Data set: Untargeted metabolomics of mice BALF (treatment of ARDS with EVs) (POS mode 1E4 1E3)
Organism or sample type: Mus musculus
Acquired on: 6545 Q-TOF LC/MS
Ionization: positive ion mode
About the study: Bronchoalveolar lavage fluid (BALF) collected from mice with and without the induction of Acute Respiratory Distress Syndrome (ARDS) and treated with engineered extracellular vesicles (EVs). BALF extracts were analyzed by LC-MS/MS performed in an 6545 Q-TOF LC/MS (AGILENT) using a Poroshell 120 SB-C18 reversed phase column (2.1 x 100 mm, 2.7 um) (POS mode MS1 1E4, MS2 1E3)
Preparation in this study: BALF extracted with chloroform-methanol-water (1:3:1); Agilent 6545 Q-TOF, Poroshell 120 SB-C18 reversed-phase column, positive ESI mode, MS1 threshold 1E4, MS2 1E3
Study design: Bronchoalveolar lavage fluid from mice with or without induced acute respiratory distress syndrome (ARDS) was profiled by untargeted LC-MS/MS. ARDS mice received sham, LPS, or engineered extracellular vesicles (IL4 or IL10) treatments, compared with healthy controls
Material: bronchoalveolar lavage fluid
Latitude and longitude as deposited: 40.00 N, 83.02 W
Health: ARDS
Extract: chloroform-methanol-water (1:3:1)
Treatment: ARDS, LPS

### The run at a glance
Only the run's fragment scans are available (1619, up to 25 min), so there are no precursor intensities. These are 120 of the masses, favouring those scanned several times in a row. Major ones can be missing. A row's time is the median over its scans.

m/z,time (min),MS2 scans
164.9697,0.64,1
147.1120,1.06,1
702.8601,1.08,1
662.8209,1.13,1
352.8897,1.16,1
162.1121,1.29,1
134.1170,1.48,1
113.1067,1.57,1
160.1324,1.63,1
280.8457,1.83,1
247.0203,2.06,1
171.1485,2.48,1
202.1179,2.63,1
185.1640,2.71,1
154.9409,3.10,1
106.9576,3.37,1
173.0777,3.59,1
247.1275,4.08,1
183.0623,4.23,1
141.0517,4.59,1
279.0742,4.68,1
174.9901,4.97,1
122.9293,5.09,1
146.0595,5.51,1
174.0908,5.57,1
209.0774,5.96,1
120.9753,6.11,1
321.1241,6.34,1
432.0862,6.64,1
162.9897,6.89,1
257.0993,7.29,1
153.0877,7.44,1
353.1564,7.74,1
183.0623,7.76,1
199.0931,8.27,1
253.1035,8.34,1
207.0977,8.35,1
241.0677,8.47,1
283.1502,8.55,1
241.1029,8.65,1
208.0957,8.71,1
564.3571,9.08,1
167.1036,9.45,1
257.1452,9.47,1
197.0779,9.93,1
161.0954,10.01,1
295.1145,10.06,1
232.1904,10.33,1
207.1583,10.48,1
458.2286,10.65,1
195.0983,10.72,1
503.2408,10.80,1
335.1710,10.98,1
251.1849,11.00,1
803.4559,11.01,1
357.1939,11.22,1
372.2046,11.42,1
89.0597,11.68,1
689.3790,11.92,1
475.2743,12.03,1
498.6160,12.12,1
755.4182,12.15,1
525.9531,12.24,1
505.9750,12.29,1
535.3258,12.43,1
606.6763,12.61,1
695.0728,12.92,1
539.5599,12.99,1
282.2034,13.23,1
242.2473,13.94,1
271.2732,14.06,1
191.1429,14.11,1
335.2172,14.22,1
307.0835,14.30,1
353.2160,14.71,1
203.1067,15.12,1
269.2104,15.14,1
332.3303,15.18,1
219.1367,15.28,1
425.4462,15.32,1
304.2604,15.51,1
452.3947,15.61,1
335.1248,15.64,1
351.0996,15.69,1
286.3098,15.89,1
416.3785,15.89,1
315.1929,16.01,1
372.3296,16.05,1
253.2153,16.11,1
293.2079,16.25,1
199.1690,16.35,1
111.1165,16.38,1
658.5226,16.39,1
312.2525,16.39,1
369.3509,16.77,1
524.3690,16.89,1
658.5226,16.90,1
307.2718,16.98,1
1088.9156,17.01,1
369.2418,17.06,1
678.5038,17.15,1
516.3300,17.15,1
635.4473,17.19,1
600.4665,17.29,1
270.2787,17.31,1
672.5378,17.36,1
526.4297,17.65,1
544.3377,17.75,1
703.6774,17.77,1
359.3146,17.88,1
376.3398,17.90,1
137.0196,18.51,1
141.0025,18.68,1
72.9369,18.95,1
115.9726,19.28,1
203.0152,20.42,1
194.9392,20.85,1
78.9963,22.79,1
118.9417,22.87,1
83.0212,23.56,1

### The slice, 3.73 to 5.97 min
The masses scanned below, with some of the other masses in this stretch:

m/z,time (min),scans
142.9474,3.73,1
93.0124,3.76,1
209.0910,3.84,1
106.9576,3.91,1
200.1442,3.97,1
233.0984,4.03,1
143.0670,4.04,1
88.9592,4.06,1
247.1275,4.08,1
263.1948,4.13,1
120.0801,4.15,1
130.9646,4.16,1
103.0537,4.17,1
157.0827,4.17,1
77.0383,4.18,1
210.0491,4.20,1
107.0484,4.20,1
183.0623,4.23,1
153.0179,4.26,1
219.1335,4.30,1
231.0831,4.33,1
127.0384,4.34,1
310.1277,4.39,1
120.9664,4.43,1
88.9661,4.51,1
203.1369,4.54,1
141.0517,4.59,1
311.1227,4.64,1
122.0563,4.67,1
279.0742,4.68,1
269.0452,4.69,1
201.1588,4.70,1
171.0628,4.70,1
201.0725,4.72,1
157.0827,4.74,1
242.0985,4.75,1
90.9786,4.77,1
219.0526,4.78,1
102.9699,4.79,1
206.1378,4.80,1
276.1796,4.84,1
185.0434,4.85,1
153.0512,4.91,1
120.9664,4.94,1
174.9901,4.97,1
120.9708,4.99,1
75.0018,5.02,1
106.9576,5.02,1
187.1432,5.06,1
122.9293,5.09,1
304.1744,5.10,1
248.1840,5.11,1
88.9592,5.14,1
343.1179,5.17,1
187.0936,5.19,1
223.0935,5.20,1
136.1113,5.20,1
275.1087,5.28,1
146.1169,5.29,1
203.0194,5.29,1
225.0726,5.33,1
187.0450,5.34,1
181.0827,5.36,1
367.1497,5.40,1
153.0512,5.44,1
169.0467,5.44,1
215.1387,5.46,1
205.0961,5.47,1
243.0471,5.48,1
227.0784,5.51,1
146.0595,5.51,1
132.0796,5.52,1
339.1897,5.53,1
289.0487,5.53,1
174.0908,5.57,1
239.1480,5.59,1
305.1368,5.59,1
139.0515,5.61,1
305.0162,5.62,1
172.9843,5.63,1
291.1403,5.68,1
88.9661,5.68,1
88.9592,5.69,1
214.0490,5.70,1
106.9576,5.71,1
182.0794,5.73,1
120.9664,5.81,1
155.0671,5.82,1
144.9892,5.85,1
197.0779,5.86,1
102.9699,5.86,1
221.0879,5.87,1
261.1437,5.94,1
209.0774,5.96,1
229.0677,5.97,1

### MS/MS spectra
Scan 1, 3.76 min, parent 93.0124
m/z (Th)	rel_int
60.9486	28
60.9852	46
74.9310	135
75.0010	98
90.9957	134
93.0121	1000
Precursor loses H2O to 75.0010, CH4O to 60.9852.

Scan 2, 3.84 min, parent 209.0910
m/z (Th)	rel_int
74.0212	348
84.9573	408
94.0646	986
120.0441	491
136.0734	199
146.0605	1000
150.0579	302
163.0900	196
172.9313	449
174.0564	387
The ion is C10H13N2O3+. This scan alone may not settle the call.

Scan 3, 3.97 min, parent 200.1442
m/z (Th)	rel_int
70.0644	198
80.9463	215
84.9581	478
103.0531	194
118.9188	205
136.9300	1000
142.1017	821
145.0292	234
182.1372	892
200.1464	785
Unknown.

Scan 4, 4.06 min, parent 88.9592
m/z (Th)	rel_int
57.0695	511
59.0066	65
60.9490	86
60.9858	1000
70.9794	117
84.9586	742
Likely inorganic or metal-containing ion. Confidence 0.80.

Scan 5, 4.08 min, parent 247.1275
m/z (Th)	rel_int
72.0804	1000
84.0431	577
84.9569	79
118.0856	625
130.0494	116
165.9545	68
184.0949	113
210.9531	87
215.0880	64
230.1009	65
Precursor loses C5H7NO3 to 118.0856. [M+H]+ of C10H18N2O5; best candidate, uncertain: gamma-glutamylvaline, CC(C)C(NC(=O)CCC(N)C(=O)O)C(=O)O. Confidence 0.69.
Structure candidates for C10H18N2O5 [M+H]+, most likely first: 0.69 gamma-glutamylvaline, CC(C)C(NC(=O)CCC(N)C(=O)O)C(=O)O | 0.04 2-amino-5-[[(1S)-1-carboxybutyl]amino]-5-oxopentanoic acid, CCCC(NC(=O)CCC(N)C(=O)O)C(=O)O | 0.27 something else

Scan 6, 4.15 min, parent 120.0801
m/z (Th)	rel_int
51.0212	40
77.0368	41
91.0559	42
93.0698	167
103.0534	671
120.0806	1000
The ion is C8H10N+. Confidence 1.00.

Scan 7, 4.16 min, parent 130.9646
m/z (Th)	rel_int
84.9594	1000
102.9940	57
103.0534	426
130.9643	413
Precursor loses CH2O2 to 84.9594.

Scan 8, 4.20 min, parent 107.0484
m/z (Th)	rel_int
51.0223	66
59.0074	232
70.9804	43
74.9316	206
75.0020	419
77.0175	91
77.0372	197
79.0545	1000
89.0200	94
Precursor loses CO to 79.0545, CH2O to 77.0372. Ion formula probably C7H7O+. Confidence 0.76.

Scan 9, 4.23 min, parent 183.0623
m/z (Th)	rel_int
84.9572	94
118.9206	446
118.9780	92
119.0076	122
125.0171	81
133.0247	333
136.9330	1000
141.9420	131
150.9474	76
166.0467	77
Likely inorganic or metal-containing ion. Confidence 0.80.

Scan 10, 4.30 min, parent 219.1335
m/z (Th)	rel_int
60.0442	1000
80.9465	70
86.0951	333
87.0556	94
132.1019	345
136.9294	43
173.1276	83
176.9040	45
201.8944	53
Tentative: Serylleucine (C9H18N2O4, [M+H]+), CC(C)CC(NC(=O)C(N)CO)C(=O)O, or a close isomer.

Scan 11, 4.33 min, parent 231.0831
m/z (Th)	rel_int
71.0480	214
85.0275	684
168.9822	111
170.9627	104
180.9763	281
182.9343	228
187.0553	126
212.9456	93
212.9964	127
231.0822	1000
Ion formula probably C8H16NaO6+.

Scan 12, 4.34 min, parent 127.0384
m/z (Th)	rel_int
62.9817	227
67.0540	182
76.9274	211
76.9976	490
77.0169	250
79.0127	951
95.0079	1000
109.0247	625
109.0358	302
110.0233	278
The ion is C6H7O3+. Much of the strong signal is not assigned to this ion.

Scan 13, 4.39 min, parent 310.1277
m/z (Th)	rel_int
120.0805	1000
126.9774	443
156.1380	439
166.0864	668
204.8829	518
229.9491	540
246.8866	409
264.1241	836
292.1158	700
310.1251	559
Precursor loses H2O to 292.1158. Ion formula probably C15H20NO6+.

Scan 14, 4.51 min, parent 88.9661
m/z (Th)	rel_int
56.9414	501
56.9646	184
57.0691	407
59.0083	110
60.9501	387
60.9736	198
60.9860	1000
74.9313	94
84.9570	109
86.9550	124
Likely inorganic or metal-containing ion. Confidence 0.80.

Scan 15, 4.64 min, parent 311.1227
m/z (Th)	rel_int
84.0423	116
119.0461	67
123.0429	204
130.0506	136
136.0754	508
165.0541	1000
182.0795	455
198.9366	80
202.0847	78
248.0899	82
Fragments: 248.0899 C13H14NO4+, 202.0847 C12H12NO2+, 182.0795 C9H12NO3+, 165.0541 C9H9O3+, 136.0754 C8H10NO+, 123.0429 C7H7O2+. [M+H]+ of Glutamyltyrosine (C14H18N2O6); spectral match. NC(CCC(O)=NC(Cc1ccc(O)cc1)C(=O)O)C(=O)O

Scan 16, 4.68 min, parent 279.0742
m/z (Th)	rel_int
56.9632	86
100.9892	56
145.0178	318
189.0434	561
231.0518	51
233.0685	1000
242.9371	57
Likely metal adduct ion. Confidence 0.82.

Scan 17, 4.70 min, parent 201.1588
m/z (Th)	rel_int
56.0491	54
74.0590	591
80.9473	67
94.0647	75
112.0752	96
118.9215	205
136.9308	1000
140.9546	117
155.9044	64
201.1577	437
Assigned ions: 112.0752 C6H10NO+, 94.0647 C6H8N+, 74.0590 C3H8NO+. Ion C10H21N2O2+, likely [M+H]+ of C10H20N2O2; structure open. Much of the strong signal is not assigned to this ion.

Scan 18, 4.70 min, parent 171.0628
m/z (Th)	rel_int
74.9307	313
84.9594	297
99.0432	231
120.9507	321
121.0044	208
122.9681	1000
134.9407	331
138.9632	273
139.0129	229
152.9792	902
Likely inorganic or metal-containing ion. Confidence 0.80.

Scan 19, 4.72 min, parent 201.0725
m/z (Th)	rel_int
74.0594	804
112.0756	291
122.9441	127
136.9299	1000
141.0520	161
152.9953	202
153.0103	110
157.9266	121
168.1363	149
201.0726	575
Precursor loses C2H4O2 to 141.0520.

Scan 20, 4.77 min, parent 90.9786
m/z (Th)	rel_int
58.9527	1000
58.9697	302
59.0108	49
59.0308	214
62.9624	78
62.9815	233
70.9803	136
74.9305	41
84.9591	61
Likely salt cluster ion. Confidence 0.80.

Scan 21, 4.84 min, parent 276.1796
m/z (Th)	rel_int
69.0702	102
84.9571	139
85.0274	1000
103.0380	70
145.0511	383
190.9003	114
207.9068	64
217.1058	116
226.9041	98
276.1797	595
Peaks explained: 217.1058 C10H17O5+, 85.0274 C4H5O2+, 69.0702 C5H9+. acylcarnitine; CAR 6:0;O; C13H25NO5; [M+H]+.

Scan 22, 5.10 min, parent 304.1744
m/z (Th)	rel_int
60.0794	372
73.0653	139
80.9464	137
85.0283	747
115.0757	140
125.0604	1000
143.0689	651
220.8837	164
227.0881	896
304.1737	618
Level 3: CAR 7:1;O2 | C14H25NO6 | [M+H]+.

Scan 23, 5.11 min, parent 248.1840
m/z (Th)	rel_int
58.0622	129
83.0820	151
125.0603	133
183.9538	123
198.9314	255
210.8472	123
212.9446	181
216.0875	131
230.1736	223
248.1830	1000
Precursor loses H2O to 230.1736. Ion formula probably C12H26NO4+.

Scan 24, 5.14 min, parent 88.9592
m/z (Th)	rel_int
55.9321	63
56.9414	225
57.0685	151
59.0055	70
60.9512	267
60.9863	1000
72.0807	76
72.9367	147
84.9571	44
Likely inorganic or metal-containing ion. Confidence 0.80.

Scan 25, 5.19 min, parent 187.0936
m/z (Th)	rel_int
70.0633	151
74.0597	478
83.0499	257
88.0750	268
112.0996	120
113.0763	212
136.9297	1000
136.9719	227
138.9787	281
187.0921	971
No confident match or formula.

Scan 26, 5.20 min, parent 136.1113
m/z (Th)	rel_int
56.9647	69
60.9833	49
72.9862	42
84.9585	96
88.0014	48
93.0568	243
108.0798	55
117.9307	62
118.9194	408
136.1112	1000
Precursor loses C2H4 to 108.0798. Ion formula probably C9H14N+.

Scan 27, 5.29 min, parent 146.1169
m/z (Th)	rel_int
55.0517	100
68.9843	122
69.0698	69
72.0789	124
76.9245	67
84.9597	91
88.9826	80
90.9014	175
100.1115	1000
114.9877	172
Assigned product ions: 100.1115 C6H14N+, 69.0698 C5H9+. The ion is C7H16NO2+. Confidence 1.00.

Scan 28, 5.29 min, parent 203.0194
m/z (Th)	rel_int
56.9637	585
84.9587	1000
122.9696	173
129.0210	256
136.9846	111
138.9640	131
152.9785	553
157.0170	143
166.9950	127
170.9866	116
Likely inorganic or metal-containing ion. Confidence 0.80.

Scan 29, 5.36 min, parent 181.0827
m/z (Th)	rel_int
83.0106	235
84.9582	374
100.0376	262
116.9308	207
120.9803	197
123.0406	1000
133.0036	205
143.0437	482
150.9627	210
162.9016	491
Not annotated.

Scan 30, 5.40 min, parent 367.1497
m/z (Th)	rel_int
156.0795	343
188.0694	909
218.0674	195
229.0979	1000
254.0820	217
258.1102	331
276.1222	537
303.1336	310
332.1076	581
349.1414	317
Precursor loses CH2O2 + H2O to 303.1336. Ion formula probably C17H23N2O7+. This scan alone may not settle the call.

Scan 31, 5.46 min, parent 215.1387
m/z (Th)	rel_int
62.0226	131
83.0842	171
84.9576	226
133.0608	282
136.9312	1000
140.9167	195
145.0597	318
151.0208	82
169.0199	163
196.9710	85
Unassigned.

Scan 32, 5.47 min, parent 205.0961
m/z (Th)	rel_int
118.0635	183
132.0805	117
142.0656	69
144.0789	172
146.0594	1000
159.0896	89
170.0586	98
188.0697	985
[M+H]+, C11H12N2O2, c12ccccc1[nH]cc2CC(N)C(=O)O, Tryptophan [level 2] The spectrum does not separate it from O=C(O)CNCc1c[nH]c2ccccc12.

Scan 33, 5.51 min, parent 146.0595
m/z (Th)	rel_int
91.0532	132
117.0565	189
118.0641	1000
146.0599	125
The ion is C9H8NO+. Possibly formed in the source. Confidence 1.00.

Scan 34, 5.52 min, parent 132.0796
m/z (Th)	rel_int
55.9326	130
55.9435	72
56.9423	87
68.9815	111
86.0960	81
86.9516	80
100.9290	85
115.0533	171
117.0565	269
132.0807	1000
Precursor loses NH3 to 115.0533. The ion is C9H10N+.

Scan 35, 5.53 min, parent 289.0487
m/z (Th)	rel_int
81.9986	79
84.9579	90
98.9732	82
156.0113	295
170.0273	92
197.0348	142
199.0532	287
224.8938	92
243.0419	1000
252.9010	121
Precursor loses CH2O2 to 243.0419. Peaks explained: 243.0419 C9H11N2O4S+, 199.0532 C8H11N2O2S+, 170.0273 C7H8NO2S+, 156.0113 C6H6NO2S+, 98.9732 H3O4S+. Ion formula probably C10H13N2O6S+. Confidence 0.53.

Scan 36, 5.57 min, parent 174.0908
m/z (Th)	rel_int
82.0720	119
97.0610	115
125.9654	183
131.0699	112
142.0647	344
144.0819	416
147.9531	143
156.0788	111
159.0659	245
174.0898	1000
Precursor loses CH4O to 142.0647. Peaks explained: 156.0788 C11H10N+, 142.0647 C10H8N+. Ion C11H12NO+, likely [M+H]+ of C11H11NO; structure open.

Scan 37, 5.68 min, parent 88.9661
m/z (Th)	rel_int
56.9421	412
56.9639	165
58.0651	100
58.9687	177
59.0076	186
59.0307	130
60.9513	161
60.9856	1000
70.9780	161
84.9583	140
Likely inorganic or metal-containing ion. Confidence 0.80.

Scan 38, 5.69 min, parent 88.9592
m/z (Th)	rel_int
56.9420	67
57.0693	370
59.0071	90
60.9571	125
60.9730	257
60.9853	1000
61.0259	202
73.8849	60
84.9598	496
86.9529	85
Likely inorganic or metal-containing ion. Confidence 0.80.

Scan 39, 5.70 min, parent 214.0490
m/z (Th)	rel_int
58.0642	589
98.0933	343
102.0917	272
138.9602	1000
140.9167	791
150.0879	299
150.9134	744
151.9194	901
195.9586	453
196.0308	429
Unassigned.

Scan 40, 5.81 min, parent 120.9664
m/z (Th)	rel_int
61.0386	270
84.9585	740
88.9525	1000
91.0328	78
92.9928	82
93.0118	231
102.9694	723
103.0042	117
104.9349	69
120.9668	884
Likely inorganic or metal-containing ion. Confidence 0.80.

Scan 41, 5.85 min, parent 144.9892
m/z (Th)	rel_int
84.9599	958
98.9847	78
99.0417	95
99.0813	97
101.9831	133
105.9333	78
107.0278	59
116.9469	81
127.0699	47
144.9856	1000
Likely inorganic or metal-containing ion. Confidence 0.80.

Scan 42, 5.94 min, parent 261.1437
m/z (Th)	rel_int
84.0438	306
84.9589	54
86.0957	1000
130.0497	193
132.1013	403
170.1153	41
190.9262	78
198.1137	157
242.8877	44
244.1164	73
C11H20N2O5, seen as [M+H]+. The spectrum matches gamma-Glutamylleucine, CC(C)CC(N=C(O)CCC(N)C(=O)O)C(=O)O (MSI level 2). Isomers are not excluded.

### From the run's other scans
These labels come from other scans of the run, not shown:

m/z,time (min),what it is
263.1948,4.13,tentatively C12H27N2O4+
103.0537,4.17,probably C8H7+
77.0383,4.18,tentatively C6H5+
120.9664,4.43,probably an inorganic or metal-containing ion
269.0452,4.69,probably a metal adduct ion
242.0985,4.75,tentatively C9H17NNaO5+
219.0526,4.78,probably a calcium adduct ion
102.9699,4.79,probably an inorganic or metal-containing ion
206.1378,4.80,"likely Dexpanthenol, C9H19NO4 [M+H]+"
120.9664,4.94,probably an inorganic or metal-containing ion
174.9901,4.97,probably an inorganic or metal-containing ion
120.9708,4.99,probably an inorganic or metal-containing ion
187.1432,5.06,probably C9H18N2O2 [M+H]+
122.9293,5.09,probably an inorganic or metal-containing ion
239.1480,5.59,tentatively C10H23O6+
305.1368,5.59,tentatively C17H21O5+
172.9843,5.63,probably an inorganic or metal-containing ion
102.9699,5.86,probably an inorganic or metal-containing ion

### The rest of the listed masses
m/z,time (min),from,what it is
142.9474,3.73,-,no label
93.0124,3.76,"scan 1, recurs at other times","no label (perhaps background, or a peak's tail)"
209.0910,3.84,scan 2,probably C10H13N2O3+
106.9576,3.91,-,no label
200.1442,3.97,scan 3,no label
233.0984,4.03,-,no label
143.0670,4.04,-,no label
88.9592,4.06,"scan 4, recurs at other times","probably an inorganic or metal-containing ion (perhaps background, or a peak's tail)"
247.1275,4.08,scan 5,"tentatively gamma-glutamylvaline, C10H18N2O5 [M+H]+"
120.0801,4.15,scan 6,C8H10N+
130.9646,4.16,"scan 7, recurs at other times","no label (perhaps background, or a peak's tail)"
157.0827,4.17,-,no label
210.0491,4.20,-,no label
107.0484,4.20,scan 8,tentatively C7H7O+
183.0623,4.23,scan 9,probably an inorganic or metal-containing ion
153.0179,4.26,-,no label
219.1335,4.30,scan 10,"tentatively Serylleucine or an isomer, C9H18N2O4 [M+H]+"
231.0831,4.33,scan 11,tentatively C8H16NaO6+
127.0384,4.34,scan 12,probably C6H7O3+ (the spectrum may be mixed)
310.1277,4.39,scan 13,tentatively C15H20NO6+
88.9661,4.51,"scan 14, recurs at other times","probably an inorganic or metal-containing ion (perhaps background, or a peak's tail)"
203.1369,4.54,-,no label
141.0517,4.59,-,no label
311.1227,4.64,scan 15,"putatively Glutamyltyrosine, C14H18N2O6 [M+H]+"
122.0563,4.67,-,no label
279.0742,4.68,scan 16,probably a metal adduct ion
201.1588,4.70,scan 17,probably C10H20N2O2 [M+H]+ (the spectrum may be mixed)
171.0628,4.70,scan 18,probably an inorganic or metal-containing ion
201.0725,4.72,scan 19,no label
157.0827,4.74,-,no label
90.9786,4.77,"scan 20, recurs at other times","probably a salt cluster ion (perhaps background, or a peak's tail)"
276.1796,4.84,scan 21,"CAR 6:0;O, C13H25NO5 [M+H]+"
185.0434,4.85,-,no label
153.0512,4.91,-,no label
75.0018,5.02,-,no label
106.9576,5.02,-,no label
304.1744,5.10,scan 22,"CAR 7:1;O2, C14H25NO6 [M+H]+"
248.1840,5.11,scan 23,tentatively C12H26NO4+
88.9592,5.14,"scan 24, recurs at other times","probably an inorganic or metal-containing ion (perhaps background, or a peak's tail)"
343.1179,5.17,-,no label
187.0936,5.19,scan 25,no label
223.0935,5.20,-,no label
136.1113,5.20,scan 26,tentatively C9H14N+
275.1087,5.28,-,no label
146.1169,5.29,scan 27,C7H16NO2+
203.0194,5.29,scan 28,probably an inorganic or metal-containing ion
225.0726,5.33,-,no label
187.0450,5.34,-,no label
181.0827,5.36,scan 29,no label
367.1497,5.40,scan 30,tentatively C17H23N2O7+
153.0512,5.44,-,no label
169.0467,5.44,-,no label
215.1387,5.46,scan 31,no label
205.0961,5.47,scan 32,"putatively Tryptophan or an isomer, C11H12N2O2 [M+H]+"
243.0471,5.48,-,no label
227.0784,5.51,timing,probably [M+Na]+ of the molecule that gives 205.0961 (putatively Tryptophan or an isomer)
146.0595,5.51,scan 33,C9H8NO+
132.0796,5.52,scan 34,probably C9H10N+
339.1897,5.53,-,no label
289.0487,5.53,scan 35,tentatively C10H13N2O6S+
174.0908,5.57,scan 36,probably C11H11NO [M+H]+
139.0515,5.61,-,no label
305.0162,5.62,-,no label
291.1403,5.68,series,"likely a PEG-type polymer or detergent, one of a series with steps of C2H4O"
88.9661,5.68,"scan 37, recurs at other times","probably an inorganic or metal-containing ion (perhaps background, or a peak's tail)"
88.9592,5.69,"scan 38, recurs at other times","probably an inorganic or metal-containing ion (perhaps background, or a peak's tail)"
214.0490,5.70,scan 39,no label
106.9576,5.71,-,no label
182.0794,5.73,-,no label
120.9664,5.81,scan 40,probably an inorganic or metal-containing ion
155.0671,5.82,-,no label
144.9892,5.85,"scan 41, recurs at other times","probably an inorganic or metal-containing ion (perhaps background, or a peak's tail)"
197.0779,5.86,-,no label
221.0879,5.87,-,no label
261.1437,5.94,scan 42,"putatively gamma-Glutamylleucine or an isomer, C11H20N2O5 [M+H]+"
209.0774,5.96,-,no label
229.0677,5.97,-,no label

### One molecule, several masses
- At 5.47 min, 2 masses probably come from one molecule, putatively Tryptophan or an isomer (C11H12N2O2): 205.0961 [M+H]+ and 227.0784 [M+Na]+.